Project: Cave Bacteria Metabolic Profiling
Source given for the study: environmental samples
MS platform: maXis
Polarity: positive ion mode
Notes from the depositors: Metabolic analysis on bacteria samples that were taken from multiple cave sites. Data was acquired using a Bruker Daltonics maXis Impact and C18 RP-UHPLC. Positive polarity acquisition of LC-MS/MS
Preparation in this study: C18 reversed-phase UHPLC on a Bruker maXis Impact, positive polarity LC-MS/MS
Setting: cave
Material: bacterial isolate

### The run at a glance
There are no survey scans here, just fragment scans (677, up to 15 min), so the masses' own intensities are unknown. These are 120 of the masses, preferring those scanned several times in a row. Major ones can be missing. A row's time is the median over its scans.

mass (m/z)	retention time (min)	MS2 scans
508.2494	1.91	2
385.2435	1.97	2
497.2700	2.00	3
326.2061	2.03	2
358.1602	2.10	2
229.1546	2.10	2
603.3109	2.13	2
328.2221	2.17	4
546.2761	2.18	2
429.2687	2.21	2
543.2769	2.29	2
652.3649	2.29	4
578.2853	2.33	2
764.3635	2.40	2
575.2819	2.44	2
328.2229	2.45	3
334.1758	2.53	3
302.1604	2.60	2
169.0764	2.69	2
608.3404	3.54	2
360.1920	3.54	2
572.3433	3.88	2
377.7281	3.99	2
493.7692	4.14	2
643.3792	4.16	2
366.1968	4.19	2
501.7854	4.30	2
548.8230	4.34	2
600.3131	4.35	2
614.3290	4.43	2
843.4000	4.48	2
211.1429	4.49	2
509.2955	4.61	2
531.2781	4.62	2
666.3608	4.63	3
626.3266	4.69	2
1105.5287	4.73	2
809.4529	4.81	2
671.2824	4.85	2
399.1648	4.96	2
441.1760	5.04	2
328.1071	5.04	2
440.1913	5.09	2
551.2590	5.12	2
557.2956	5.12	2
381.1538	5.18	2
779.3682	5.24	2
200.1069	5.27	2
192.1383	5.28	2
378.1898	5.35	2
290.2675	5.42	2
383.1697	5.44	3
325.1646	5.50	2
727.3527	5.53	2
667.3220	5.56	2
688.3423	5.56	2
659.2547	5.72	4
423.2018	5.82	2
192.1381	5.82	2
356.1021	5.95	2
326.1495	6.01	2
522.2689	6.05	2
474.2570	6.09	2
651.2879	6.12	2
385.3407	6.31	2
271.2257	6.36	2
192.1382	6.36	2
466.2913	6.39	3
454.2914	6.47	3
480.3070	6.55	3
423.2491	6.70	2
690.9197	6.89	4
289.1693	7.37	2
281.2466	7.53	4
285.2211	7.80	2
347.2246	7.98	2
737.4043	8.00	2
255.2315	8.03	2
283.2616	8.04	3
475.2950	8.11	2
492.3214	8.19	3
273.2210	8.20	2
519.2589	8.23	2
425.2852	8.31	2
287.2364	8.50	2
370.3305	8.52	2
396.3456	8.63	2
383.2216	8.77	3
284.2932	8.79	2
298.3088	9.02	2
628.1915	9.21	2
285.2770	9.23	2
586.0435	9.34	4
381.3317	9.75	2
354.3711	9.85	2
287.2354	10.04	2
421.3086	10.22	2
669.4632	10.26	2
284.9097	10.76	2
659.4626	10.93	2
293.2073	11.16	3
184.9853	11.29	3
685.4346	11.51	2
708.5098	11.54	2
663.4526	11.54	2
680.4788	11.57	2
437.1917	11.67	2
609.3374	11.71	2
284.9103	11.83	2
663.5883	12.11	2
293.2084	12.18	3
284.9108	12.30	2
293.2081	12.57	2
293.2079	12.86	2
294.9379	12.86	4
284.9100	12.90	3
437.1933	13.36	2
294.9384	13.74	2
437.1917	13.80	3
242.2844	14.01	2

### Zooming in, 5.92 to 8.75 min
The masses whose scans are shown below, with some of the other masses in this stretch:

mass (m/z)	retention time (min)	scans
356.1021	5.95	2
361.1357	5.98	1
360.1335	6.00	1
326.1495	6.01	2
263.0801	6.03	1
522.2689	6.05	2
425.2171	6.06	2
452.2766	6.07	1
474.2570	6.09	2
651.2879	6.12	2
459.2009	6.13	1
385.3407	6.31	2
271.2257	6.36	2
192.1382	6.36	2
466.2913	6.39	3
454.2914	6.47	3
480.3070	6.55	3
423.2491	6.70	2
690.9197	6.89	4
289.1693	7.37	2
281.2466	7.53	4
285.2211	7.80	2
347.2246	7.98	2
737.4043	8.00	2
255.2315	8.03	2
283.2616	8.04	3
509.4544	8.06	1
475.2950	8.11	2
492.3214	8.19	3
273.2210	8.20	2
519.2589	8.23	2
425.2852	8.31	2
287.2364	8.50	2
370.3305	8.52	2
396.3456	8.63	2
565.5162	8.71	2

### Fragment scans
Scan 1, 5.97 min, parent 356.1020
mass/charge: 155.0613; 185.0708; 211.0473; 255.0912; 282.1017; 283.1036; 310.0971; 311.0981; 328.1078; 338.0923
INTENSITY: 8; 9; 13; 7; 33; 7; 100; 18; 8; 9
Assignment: Tentatively Pityriacitrin B, O=C(O)c1cc2c([nH]c3ccccc32)c(C(=O)c2c[nH]c3ccccc23)n1 or a related isomer (C21H13N3O3, [M+H]+). (p = 0.51).
Peak assignments: 155.0613: C10H7N2+; 185.0708: C11H9N2O+; 255.0912: C18H11N2+; 282.1017: C19H12N3+; 310.0971: C20H12N3O+; 328.1078: C20H14N3O2+; 338.0923: C21H12N3O2+
Chance of each structure for C21H13N3O3 [M+H]+: 0.43 Pityriacitrin B, O=C(O)c1cc2c([nH]c3ccccc32)c(C(=O)c2c[nH]c3ccccc23)n1; 0.10 O=C(O)c1cc2c([nH]c3ccccc32)c(=O)c(-c2c[nH]c3ccccc23)n1; 0.47 other

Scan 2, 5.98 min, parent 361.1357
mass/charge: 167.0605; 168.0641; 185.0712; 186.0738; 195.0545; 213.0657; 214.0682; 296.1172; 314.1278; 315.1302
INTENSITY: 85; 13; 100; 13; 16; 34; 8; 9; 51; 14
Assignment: [M+H]+ of C21H17N3O3; best candidate, uncertain: O=C(NC(Cc1ccccc1)C(=O)O)c1nccc2c1[nH]c1ccccc12. (p = 0.66) Class: Carboxylic acids and derivatives. What was isolated is the M+1 isotope of that ion.

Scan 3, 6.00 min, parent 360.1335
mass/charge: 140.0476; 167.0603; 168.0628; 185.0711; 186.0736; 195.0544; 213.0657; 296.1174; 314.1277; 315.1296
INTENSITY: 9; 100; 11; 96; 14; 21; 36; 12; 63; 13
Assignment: Likely O=C(NC(Cc1ccccc1)C(=O)O)c1nccc2c1[nH]c1ccccc12 (C21H17N3O3, [M+H]+). (p = 0.73). Class: Carboxylic acids and derivatives.
Peak assignments: 167.0603: C11H7N2+ (*c1nccc2c1[nH]c1ccccc12); 185.0711: C11H9N2O+; 195.0544: C12H7N2O+ (*C(=O)c1nccc2c1[nH]c1ccccc12); 213.0657: C12H9N2O2+; 296.1174: C20H14N3+; 314.1277: C20H16N3O+
Chance of each structure for C21H17N3O3 [M+H]+: 0.73 O=C(NC(Cc1ccccc1)C(=O)O)c1nccc2c1[nH]c1ccccc12; 0.06 O=C(NC(Cc1ccccc1)C(=O)O)c1cc2c(cn1)[nH]c1ccccc12; 0.21 other

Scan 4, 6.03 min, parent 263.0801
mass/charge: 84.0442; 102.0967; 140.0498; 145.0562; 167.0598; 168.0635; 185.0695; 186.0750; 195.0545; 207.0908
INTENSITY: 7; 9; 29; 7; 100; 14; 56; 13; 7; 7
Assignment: [M+H]+ of C16H10N2O2; best candidate, uncertain: furan-2-yl(9H-pyrido[3,4-b]indol-1-yl)methanone, O=C(c1ccco1)c1nccc2c1[nH]c1ccccc12. (p = 0.60).
Peak assignments: 140.0498: C10H6N+; 167.0598: C11H7N2+; 195.0545: C12H7N2O+; 207.0908: C14H11N2+
Chance of each structure for C16H10N2O2 [M+H]+: 0.60 furan-2-yl(9H-pyrido[3,4-b]indol-1-yl)methanone, O=C(c1ccco1)c1nccc2c1[nH]c1ccccc12; 0.03 furan-2-yl(pyrrolo[1,2-a]quinoxalin-4-yl)methanone, O=C(c1ccco1)c1nc2ccccc2n2cccc12; 0.37 other

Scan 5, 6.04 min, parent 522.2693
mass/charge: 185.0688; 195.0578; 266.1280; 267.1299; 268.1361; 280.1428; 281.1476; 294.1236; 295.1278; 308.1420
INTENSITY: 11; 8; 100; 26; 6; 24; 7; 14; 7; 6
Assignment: Ion C28H36N5O5+, likely [M+H]+ of C28H35N5O5; structure open. (p = 0.70).
Peak assignments: 294.1236: C17H16N3O2+; 308.1420: C18H18N3O2+

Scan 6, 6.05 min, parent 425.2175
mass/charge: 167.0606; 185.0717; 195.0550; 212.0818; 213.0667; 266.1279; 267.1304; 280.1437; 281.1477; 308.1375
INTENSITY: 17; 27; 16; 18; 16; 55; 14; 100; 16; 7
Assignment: Tentatively CC(C)CC(NC(=O)c1cc2c(cn1)[nH]c1ccccc12)C(=O)NC(C(=O)O)C(C)C or a related isomer (C23H28N4O4, [M+H]+). (p = 0.50). Class: Carboxylic acids and derivatives.
Peak assignments: 167.0606: C11H7N2+; 185.0717: C11H9N2O+; 195.0550: C12H7N2O+; 212.0818: C12H10N3O+; 213.0667: C12H9N2O2+; 266.1279: C16H16N3O+; 280.1437: C17H18N3O+; 308.1375: C18H18N3O2+
Chance of each structure for C23H28N4O4 [M+H]+: 0.22 CC(C)CC(NC(=O)c1cc2c(cn1)[nH]c1ccccc12)C(=O)NC(C(=O)O)C(C)C; 0.19 CCC(C)C(NC(=O)c1cc2c(cn1)[nH]c1ccccc12)C(=O)NC(C(=O)O)C(C)C; 0.59 other

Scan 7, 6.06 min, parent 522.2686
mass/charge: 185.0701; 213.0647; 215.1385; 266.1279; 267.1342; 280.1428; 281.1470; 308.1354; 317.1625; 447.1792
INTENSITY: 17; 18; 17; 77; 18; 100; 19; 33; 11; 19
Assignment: Tentative composition C28H36N5O5+. A better scan would help confirm this. (p = 0.73).
Peak assignments: 185.0701: C11H9N2O+; 215.1385: C10H19N2O3+; 308.1354: C13H18N5O4+

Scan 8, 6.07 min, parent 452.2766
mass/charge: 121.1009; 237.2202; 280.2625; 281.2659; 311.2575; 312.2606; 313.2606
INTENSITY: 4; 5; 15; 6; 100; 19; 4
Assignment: Level 3: LPE 16:1 | C21H42NO7P | [M+H]+.
Peak assignments: 121.1009: C9H13+; 237.2202: C16H29O+; 280.2625: C18H34NO+; 311.2575: C19H35O3+

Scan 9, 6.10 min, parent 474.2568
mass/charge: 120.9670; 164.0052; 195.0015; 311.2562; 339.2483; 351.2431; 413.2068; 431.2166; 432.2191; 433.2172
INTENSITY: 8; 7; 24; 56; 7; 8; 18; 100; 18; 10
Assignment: Comes out with scan 8, and together they fit one molecule, C21H42NO7P, as [M+H]+ there and [M+Na]+ here. Probably LPE 16:1, C21H42NO7P, as [M+Na]+. (p = 0.74).
Peak assignments: 120.9670: C2H2O4P+; 413.2068: C19H35NaO6P+; 431.2166: C19H37NaO7P+

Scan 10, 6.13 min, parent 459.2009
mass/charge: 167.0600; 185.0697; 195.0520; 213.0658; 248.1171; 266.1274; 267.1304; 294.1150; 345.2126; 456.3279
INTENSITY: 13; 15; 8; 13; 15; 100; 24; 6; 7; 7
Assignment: Formula: undetermined. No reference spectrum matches.

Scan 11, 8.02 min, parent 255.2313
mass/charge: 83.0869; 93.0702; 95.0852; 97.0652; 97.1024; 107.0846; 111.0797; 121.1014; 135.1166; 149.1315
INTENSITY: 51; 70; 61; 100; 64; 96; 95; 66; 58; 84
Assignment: The ion is C16H31O2+. (p = 1.00).
Peak assignments: 83.0869: C6H11+; 93.0702: C7H9+; 95.0852: C7H11+; 97.0652: C6H9O+; 97.1024: C7H13+; 107.0846: C8H11+; 111.0797: C7H11O+; 121.1014: C9H13+; 135.1166: C10H15+

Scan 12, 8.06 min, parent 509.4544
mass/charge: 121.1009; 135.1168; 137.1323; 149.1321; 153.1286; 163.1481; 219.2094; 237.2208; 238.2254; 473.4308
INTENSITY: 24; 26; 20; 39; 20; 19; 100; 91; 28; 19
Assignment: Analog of *OC(CC=CCCCCCCCC(=O)O)CCCCCC with * = one 16:1 acyl chain; mass difference -26.0157, -C2H2. Likely C32H60O4, observed as [M+H]+. The scaffold is a hypothesis.
Peak assignments: 121.1009: C9H13+; 135.1168: C10H15+; 137.1323: C10H17+; 149.1321: C11H17+; 153.1286: C10H17O+; 163.1481: C12H19+; 219.2094: C16H27+; 237.2208: C16H29O+

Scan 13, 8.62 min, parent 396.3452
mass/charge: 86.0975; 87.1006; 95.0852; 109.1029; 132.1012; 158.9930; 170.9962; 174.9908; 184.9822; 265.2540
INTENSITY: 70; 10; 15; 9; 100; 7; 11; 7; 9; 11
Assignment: C24H45NO3, [M+H]+: FA 18:1 amide of leucine or an isomer (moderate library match). Double-bond position and branching are not determined. Class: N-acyl amide.
Peak assignments: 86.0975: C5H12N+; 95.0852: C7H11+; 109.1029: C8H13+; 132.1012: C6H14NO2+; 265.2540: C18H33O+

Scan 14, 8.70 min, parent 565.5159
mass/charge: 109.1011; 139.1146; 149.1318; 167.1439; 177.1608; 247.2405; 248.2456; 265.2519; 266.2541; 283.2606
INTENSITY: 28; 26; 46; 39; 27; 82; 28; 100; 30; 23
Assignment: The ion is C36H69O4+. (p = 1.00).
Peak assignments: 109.1011: C8H13+; 149.1318: C11H17+; 167.1439: C11H19O+; 247.2405: C18H31+; 265.2519: C18H33O+; 283.2606: C18H35O2+

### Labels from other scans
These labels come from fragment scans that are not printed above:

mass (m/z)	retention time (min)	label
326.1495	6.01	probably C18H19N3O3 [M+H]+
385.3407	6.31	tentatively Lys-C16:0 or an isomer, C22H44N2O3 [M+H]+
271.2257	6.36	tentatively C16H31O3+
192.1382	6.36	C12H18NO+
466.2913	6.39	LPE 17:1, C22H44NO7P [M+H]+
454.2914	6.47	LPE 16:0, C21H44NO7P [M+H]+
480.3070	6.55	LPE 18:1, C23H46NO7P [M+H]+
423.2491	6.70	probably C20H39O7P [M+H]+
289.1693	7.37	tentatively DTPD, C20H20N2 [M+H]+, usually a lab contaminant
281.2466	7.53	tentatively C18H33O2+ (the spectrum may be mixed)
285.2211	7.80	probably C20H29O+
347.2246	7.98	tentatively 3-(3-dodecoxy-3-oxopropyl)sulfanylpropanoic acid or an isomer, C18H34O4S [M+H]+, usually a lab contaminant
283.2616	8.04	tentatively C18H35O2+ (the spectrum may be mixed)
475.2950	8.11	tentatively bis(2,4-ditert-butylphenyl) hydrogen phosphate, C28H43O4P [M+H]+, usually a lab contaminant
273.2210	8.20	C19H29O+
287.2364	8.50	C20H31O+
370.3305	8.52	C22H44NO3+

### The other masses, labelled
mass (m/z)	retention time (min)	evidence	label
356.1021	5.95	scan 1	tentatively Pityriacitrin B or an isomer, C21H13N3O3 [M+H]+
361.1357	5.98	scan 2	perhaps an isotope peak of C21H18N3O3+
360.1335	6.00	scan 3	likely O=C(NC(Cc1ccccc1)C(=O)O)c1nccc2c1[nH]c1ccccc12, C21H17N3O3 [M+H]+
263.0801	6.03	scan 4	tentatively furan-2-yl(9H-pyrido[3,4-b]indol-1-yl)methanone, C16H10N2O2 [M+H]+
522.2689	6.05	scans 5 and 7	probably C28H35N5O5 [M+H]+
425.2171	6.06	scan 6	tentatively CC(C)CC(NC(=O)c1cc2c(cn1)[nH]c1ccccc12)C(=O)NC(C(=O)O)C(C)C or an isomer, C23H28N4O4 [M+H]+
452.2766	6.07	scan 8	LPE 16:1, C21H42NO7P [M+H]+
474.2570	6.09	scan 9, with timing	probably [M+Na]+ of the molecule that gives 452.2766 (LPE 16:1)
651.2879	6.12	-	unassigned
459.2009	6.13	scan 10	unassigned
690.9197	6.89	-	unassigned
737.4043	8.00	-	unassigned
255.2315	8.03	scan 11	C16H31O2+
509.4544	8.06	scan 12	probably C32H60O4 [M+H]+
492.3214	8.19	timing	probably [M+NH4]+ of the molecule that gives 475.2950 (C28H43O4P), usually a lab contaminant
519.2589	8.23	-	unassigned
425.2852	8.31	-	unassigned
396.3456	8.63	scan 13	tentatively FA 18:1 amide of leucine or an isomer, C24H45NO3 [M+H]+
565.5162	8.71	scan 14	C36H69O4+

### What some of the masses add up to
- At 6.07 min, 2 masses probably come from one molecule, LPE 16:1 (C21H42NO7P): 452.2766 [M+H]+ and 474.2570 [M+Na]+.
- At 8.11 min, 2 masses probably come from one molecule, tentatively bis(2,4-ditert-butylphenyl) hydrogen phosphate (C28H43O4P), usually a lab contaminant: 475.2950 [M+H]+ and 492.3214 [M+NH4]+.